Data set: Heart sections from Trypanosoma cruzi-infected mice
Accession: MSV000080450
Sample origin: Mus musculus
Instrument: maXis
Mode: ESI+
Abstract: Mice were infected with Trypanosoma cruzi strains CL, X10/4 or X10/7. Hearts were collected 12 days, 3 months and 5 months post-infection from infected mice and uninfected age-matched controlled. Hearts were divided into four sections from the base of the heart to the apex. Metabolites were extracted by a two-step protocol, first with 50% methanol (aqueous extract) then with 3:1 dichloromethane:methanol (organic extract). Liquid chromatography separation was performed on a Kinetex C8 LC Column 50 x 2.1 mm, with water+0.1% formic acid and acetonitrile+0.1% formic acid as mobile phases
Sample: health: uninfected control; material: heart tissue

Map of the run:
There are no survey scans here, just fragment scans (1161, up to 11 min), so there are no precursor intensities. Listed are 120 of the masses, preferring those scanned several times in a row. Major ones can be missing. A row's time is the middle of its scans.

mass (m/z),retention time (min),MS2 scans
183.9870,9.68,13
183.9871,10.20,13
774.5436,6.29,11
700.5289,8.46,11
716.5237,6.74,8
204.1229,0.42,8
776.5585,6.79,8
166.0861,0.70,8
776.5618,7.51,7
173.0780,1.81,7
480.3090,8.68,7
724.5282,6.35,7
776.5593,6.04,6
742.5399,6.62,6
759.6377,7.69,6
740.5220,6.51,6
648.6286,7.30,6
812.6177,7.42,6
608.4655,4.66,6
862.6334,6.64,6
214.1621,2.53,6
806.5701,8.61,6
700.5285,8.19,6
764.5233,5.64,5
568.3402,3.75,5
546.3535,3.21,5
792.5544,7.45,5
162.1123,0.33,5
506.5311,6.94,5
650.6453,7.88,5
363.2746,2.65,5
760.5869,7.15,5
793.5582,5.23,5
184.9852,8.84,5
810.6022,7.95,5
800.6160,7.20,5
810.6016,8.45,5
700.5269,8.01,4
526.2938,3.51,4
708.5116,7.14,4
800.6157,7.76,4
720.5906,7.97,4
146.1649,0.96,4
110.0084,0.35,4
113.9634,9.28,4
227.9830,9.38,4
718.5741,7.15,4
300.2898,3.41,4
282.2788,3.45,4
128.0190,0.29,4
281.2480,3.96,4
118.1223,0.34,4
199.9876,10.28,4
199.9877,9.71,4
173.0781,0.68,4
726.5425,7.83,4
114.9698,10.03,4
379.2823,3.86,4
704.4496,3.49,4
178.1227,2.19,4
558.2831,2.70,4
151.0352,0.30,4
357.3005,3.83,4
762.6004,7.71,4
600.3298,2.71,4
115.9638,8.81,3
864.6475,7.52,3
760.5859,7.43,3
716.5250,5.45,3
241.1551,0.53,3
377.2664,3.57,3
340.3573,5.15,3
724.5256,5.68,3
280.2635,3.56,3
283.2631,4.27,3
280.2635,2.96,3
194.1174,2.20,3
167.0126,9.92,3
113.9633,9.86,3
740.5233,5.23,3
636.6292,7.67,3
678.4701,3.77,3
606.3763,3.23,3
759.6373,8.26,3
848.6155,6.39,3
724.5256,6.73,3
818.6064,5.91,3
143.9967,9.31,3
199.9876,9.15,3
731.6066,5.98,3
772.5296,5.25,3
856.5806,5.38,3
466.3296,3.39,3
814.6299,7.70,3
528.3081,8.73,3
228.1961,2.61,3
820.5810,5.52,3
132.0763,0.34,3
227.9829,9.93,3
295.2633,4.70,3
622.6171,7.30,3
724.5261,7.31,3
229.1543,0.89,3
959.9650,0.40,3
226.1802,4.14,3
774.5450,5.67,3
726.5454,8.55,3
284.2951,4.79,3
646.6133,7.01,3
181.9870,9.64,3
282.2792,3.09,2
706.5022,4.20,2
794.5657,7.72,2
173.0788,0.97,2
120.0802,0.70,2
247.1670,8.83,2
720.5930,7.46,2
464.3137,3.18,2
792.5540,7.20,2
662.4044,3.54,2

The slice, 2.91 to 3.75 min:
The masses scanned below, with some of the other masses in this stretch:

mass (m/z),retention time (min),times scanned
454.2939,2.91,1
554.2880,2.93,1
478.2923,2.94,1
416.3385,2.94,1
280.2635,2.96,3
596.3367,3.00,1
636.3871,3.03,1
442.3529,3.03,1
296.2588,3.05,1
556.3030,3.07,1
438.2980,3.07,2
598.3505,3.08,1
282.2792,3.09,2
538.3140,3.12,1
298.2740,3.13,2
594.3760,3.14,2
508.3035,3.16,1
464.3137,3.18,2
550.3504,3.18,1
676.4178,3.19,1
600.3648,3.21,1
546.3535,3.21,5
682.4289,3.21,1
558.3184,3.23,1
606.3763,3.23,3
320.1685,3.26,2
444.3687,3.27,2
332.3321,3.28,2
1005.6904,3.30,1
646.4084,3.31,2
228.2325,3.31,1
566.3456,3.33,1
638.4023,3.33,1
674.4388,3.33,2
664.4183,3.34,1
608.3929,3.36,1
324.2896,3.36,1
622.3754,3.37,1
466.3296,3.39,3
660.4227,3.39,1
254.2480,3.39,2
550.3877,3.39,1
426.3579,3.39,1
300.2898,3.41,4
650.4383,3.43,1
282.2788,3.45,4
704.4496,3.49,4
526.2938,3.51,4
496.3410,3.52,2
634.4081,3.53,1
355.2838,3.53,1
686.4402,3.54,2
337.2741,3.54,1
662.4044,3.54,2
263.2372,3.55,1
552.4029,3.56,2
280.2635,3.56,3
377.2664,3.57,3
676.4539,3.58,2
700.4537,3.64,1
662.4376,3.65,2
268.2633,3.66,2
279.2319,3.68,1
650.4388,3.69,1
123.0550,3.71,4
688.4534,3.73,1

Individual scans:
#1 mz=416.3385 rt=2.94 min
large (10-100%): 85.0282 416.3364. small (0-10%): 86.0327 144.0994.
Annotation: Composition C23H46NO5+; not identified further. Likely class: Fatty Acyls.
Peak assignments: 416.3364 = C23H46NO5+ precursor | 85.0282 = C4H5O2+

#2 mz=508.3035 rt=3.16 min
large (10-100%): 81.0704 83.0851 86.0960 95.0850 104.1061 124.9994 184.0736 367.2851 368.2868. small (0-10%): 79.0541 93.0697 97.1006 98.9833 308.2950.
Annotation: Composition C24H47NO8P+; not identified further.
Peak assignments: 367.2851 = C22H39O4+ | 308.2950 = C20H38NO+ | 104.1061 = C5H14NO+ | 98.9833 = H4O4P+ | 97.1006 = C7H13+ | 95.0850 = C7H11+ | 93.0697 = C7H9+ | 86.0960 = C5H12N+ | 83.0851 = C6H11+ | 81.0704 = C6H9+ | 79.0541 = C6H7+

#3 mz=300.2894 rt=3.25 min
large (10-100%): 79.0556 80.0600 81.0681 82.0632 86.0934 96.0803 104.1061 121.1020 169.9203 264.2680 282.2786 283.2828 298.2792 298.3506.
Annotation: Composition C18H38NO2+; not identified further. A better scan would help confirm this.

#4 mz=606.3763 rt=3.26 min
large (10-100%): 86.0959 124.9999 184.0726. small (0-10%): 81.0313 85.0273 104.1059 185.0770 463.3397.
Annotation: A weak lead: PC 22:2;O, C30H56NO9P, [M+H]+.
Peak assignments: 86.0959 = C5H12N+ | 85.0273 = C4H5O2+

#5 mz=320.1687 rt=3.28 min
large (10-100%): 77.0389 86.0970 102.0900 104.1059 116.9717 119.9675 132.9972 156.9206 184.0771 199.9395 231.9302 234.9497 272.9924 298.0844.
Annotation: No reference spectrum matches. Tentative formulas, best first: C18H26NO2S+, score 0.11. Low-mass fragments fit 104.1059 C5H14NO+, 86.0970 C5H12N+, 77.0389 C6H5+.

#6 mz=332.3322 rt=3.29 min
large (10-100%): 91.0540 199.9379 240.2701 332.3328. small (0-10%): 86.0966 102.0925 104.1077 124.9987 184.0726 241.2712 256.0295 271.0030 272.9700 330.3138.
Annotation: Best ion formula, uncertain: C23H42N+. A better scan would help confirm this.
Peak assignments: 332.3328 = C23H42N+ precursor | 91.0540 = C7H7+

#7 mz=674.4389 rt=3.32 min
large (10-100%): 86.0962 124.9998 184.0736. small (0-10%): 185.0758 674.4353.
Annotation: Best ion formula, uncertain: C35H65NO9P+. Likely class: Glycerophospholipids.
Peak assignments: 674.4353 = C35H65NO9P+ precursor | 86.0962 = C5H12N+

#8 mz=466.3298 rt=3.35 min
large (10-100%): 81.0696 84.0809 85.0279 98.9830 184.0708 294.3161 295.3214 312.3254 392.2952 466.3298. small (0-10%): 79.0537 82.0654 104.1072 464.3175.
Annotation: Probably LPE O-18:1, C23H48NO6P, as [M+H]+.
Peak assignments: 466.3298 = C23H49NO6P+ precursor | 312.3254 = C20H42NO+ | 294.3161 = C20H40N+ | 104.1072 = C5H14NO+ | 98.9830 = H4O4P+ | 85.0279 = C4H5O2+ | 84.0809 = C5H10N+ | 82.0654 = C5H8N+ | 81.0696 = C6H9+ | 79.0537 = C6H7+

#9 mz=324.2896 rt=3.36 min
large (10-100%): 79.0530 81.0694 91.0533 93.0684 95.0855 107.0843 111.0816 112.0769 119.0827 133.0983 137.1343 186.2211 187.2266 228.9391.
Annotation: Composition C20H38NO2+; not identified further.
Peak assignments: 186.2211 = C12H28N+ | 107.0843 = C8H11+ | 95.0855 = C7H11+ | 93.0684 = C7H9+ | 91.0533 = C7H7+ | 81.0694 = C6H9+ | 79.0530 = C6H7+

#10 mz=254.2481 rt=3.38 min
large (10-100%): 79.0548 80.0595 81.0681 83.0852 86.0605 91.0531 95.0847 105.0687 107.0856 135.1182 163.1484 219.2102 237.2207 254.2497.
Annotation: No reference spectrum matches. Tentative formulas, best first: C16H32NO+, score 0.82. If C16H32NO+: fragments: 237.2207 C16H29O+, 219.2102 C16H27+, 107.0856 C8H11+, 105.0687 C8H9+, 95.0847 C7H11+, 91.0531 C7H7+, 86.0605 C4H8NO+, 83.0852 C6H11+, 79.0548 C6H7+. Neutral losses: NH3 to 237.2207, H2O + NH3 to 219.2102.

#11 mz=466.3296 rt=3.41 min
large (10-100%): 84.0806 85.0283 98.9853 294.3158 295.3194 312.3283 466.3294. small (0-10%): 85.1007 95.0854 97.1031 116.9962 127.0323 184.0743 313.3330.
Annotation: Probably LPE O-18:1, C23H48NO6P, as [M+H]+.
Peak assignments: 466.3294 = C23H49NO6P+ precursor | 294.3158 = C20H40N+ | 95.0854 = C7H11+ | 85.1007 = C6H13+ | 85.0283 = C4H5O2+ | 84.0806 = C5H10N+

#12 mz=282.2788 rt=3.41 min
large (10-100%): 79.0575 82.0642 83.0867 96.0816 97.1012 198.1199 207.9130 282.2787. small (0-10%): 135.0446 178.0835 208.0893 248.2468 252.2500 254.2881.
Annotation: Composition C18H36NO+; not identified further.

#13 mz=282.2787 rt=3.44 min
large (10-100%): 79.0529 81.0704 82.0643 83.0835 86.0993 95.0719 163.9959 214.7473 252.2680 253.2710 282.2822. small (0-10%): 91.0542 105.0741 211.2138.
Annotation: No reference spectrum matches. Tentative formulas, best first: C18H36NO+, score 0.40. Neutral losses: CH2O to 252.2680. Low-mass fragments fit 81.0704 C6H9+.

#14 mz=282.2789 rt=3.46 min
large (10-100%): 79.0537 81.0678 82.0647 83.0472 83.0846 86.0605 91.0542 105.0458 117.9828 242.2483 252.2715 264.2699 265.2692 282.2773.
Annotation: Composition C18H36NO+; not identified further.

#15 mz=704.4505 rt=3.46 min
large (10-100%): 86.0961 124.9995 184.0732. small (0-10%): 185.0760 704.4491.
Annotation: A weak lead: PC 28:3;O2, C36H66NO10P, [M+H]+.
Peak assignments: 704.4491 = C36H67NO10P+ precursor | 86.0961 = C5H12N+

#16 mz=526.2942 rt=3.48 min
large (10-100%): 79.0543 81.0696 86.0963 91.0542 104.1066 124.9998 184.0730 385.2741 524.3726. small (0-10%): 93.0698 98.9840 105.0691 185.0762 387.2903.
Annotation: Best ion formula, uncertain: C27H45NO7P+.
Peak assignments: 387.2903 = C25H39O3+ | 385.2741 = C25H37O3+ | 105.0691 = C8H9+ | 104.1066 = C5H14NO+ | 98.9840 = H4O4P+ | 93.0698 = C7H9+ | 91.0542 = C7H7+ | 86.0963 = C5H12N+ | 81.0696 = C6H9+ | 79.0543 = C6H7+

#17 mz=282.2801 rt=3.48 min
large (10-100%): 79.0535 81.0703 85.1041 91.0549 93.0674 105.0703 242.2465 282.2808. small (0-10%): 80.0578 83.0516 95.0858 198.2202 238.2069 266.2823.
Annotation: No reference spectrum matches. Tentative formulas, best first: C18H36NO+, score 0.45. Low-mass fragments fit 95.0858 C7H11+, 81.0703 C6H9+.

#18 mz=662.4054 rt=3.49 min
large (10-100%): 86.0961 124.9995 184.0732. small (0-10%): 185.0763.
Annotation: Best ion formula, uncertain: C33H61NO10P+.
Peak assignments: 86.0961 = C5H12N+

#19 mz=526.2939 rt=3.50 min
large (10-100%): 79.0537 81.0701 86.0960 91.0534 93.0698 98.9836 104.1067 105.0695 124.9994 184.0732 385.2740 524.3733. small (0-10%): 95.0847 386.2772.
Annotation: Best ion formula, uncertain: C27H45NO7P+.
Peak assignments: 385.2740 = C25H37O3+ | 105.0695 = C8H9+ | 104.1067 = C5H14NO+ | 98.9836 = H4O4P+ | 95.0847 = C7H11+ | 93.0698 = C7H9+ | 91.0534 = C7H7+ | 86.0960 = C5H12N+ | 81.0701 = C6H9+ | 79.0537 = C6H7+

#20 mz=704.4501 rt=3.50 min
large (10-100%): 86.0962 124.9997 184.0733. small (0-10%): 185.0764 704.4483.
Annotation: A weak lead: PC 28:3;O2, C36H66NO10P, [M+H]+.
Peak assignments: 704.4483 = C36H67NO10P+ precursor | 86.0962 = C5H12N+

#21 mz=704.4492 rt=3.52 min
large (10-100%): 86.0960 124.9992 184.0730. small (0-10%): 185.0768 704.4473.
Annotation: A weak lead: PC 28:3;O2, C36H66NO10P, [M+H]+.
Peak assignments: 704.4473 = C36H67NO10P+ precursor | 86.0960 = C5H12N+

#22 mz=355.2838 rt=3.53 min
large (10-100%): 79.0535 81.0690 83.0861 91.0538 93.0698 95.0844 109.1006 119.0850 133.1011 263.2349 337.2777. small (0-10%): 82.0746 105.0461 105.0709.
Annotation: C21H38O4, [M+H]+: MG 18:2 or an isomer (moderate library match).
Peak assignments: 263.2349 = C18H31O+ | 133.1011 = C10H13+ | 119.0850 = C9H11+ | 109.1006 = C8H13+ | 95.0844 = C7H11+ | 93.0698 = C7H9+ | 91.0538 = C7H7+ | 83.0861 = C6H11+ | 81.0690 = C6H9+ | 79.0535 = C6H7+

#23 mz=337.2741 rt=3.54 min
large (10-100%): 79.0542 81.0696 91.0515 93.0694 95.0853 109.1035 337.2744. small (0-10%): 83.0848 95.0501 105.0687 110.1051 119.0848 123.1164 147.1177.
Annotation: Elutes with scan 22, and together they fit one molecule, C21H38O4, as [M+H]+ there and [M+H-H2O]+ here. So this ion is probably C21H37O3+.
Peak assignments: 337.2744 = C21H37O3+ precursor | 123.1164 = C9H15+ | 119.0848 = C9H11+ | 105.0687 = C8H9+ | 95.0853 = C7H11+ | 93.0694 = C7H9+ | 83.0848 = C6H11+ | 81.0696 = C6H9+ | 79.0542 = C6H7+

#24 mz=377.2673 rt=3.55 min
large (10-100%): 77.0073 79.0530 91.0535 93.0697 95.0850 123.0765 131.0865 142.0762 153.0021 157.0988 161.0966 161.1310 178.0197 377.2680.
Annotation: Comes out with scan 22, and together they fit one molecule, C21H38O4, as [M+H]+ there and [M+Na]+ here. Without that clue: Best ion formula, uncertain: C23H37O4+.

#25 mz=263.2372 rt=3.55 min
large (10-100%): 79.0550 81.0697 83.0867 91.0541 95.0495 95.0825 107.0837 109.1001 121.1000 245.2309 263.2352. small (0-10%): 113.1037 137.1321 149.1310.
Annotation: Composition C18H31O+; not identified further.
Peak assignments: 263.2352 = C18H31O+ precursor | 149.1310 = C11H17+ | 137.1321 = C10H17+ | 121.1000 = C9H13+ | 109.1001 = C8H13+ | 95.0495 = C6H7O+ | 91.0541 = C7H7+ | 81.0697 = C6H9+ | 79.0550 = C6H7+

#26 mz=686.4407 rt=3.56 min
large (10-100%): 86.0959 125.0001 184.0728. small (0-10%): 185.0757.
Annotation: Elutes with scan 15, and the two masses fit one molecule, C36H66NO10P, as [M+H]+ there and [M+H-H2O]+ here. So this ion is probably C36H65NO9P+.
Peak assignments: 86.0959 = C5H12N+

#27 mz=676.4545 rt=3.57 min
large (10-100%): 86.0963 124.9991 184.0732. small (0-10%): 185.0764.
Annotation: Best ion formula, uncertain: C35H67NO9P+.
Peak assignments: 86.0963 = C5H12N+

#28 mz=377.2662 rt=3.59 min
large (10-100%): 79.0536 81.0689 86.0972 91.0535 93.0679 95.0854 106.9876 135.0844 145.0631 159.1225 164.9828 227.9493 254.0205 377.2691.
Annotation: Comes out with scan 22, and together they fit one molecule, C21H38O4, as [M+H]+ there and [M+Na]+ here. Without that clue: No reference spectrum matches. No confident formula. Low-mass fragments fit 159.1225 C6H15N4O+, 95.0854 C7H11+, 91.0535 C7H7+, 86.0972 C5H12N+, 79.0536 C6H7+.

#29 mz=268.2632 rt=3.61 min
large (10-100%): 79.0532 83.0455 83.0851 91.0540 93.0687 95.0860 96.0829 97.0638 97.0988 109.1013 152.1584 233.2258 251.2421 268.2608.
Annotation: Composition C17H34NO+; not identified further.

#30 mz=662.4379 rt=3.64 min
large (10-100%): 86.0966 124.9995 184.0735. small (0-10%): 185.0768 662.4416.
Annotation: Probably PS O-28:2, C34H64NO9P, as [M+H]+.
Peak assignments: 662.4416 = C34H65NO9P+ precursor | 86.0966 = C5H12N+

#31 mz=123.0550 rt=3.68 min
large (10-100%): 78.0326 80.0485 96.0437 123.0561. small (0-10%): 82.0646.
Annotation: Likely Nicotinamide, NC(=O)c1cccnc1 (C6H6N2O, [M+H]+).
Peak assignments: 123.0561 = C6H7N2O+ precursor | 96.0437 = C5H6NO+ | 80.0485 = C5H6N+ | 78.0326 = C5H4N+
Possible structures for C6H6N2O [M+H]+ (probability): Nicotinamide, NC(=O)c1cccnc1 (0.90) | other (0.10)

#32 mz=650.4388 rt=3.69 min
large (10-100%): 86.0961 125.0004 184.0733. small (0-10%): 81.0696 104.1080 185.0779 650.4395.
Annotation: A weak lead: PC 25:1;O, C33H65NO9P, [M]+.
Peak assignments: 650.4395 = C33H65NO9P+ precursor | 86.0961 = C5H12N+

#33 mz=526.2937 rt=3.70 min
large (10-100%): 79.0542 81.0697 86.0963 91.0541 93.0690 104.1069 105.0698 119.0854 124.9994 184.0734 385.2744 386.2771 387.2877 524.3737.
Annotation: Best ion formula, uncertain: C27H45NO7P+.
Peak assignments: 387.2877 = C25H39O3+ | 385.2744 = C25H37O3+ | 119.0854 = C9H11+ | 105.0698 = C8H9+ | 104.1069 = C5H14NO+ | 93.0690 = C7H9+ | 91.0541 = C7H7+ | 86.0963 = C5H12N+ | 81.0697 = C6H9+ | 79.0542 = C6H7+

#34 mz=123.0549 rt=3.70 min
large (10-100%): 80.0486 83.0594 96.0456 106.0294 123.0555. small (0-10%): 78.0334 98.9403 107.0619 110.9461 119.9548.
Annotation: Likely Nicotinamide, NC(=O)c1cccnc1 (C6H6N2O, [M+H]+).
Peak assignments: 123.0555 = C6H7N2O+ precursor | 106.0294 = C6H4NO+ | 80.0486 = C5H6N+ | 78.0334 = C5H4N+
Possible structures for C6H6N2O [M+H]+ (probability): Nicotinamide, NC(=O)c1cccnc1 (0.87) | other (0.13)

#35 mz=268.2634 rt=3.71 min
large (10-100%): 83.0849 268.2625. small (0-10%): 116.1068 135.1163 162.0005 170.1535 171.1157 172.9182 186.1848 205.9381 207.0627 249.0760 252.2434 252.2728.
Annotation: C17H34NO+; most likely C17H33NO as [M+H]+. No structure assigned.
Peak assignments: 268.2625 = C17H34NO+ precursor | 186.1848 = C11H24NO+ | 170.1535 = C10H20NO+ | 135.1163 = C10H15+ | 116.1068 = C6H14NO+ | 83.0849 = C6H11+

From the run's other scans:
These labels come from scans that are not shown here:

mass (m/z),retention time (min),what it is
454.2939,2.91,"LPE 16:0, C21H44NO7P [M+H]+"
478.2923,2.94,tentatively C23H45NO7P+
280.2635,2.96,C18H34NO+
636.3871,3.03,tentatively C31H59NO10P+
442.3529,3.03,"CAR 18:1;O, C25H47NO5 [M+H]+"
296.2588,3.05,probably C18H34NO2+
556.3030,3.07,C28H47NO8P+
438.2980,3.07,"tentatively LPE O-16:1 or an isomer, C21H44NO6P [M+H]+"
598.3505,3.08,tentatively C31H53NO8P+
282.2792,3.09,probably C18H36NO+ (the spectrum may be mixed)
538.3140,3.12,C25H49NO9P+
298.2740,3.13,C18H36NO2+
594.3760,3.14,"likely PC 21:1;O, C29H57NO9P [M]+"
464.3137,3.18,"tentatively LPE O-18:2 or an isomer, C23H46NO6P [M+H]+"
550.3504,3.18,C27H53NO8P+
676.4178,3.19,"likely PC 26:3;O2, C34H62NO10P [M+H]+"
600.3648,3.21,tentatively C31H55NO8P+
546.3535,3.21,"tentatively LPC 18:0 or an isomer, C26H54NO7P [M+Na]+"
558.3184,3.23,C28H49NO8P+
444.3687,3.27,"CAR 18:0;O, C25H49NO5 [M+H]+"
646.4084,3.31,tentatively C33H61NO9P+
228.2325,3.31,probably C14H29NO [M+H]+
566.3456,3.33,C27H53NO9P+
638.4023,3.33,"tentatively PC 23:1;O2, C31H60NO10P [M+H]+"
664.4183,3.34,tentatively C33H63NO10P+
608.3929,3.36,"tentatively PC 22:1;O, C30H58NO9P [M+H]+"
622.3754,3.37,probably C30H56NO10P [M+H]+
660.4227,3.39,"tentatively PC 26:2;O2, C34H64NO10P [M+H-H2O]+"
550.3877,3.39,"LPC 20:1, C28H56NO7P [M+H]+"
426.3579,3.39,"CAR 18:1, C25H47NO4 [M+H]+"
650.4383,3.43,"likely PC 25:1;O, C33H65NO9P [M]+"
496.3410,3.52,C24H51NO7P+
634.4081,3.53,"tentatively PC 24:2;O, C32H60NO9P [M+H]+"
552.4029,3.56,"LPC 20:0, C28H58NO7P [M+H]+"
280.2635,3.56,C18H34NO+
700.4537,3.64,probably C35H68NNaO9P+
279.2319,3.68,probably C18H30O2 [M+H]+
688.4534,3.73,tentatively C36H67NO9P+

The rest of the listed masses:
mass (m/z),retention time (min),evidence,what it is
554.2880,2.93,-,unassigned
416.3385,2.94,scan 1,C23H46NO5+
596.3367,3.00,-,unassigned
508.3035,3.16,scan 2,C24H47NO8P+
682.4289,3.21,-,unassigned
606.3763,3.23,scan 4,"tentatively PC 22:2;O, C30H56NO9P [M+H]+"
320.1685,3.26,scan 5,unassigned
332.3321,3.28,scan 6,tentatively C23H42N+
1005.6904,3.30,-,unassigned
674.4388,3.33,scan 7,tentatively C35H65NO9P+
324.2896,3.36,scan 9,C20H38NO2+
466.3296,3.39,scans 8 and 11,"likely LPE O-18:1, C23H48NO6P [M+H]+"
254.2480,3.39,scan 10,unassigned
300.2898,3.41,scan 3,probably C18H38NO2+
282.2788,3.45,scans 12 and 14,probably C18H36NO+
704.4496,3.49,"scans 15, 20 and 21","tentatively PC 28:3;O2, C36H66NO10P [M+H]+"
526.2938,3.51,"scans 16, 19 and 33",tentatively C27H45NO7P+
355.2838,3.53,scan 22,"tentatively MG 18:2 or an isomer, C21H38O4 [M+H]+"
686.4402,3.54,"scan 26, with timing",probably [M+H-H2O]+ of the molecule that gives 704.4496 (tentatively PC 28:3;O2)
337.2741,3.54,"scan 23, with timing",probably [M+H-H2O]+ of the molecule that gives 355.2838 (tentatively MG 18:2 or an isomer)
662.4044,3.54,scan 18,tentatively C33H61NO10P+
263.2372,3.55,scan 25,C18H31O+
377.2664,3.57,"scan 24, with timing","tentatively C23H37O4+, though it may just be [M+Na]+ of the molecule that gives 355.2838 (tentatively MG 18:2 or an isomer)"
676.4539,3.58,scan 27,tentatively C35H67NO9P+
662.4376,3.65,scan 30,"likely PS O-28:2, C34H64NO9P [M+H]+"
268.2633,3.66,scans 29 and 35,probably C17H33NO [M+H]+
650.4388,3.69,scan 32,"tentatively PC 25:1;O, C33H65NO9P [M]+"
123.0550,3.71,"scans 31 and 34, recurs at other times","likely Nicotinamide, C6H6N2O [M+H]+ (perhaps background, or a peak's tail)"

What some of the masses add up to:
- At 3.49 min, 2 masses probably come from one molecule, tentatively PC 28:3;O2 (C36H66NO10P): 704.4496 [M+H]+ and 686.4402 [M+H-H2O]+.
- At 3.53 min, 2 masses probably come from one molecule, tentatively MG 18:2 or an isomer (C21H38O4): 355.2838 [M+H]+ and 337.2741 [M+H-H2O]+.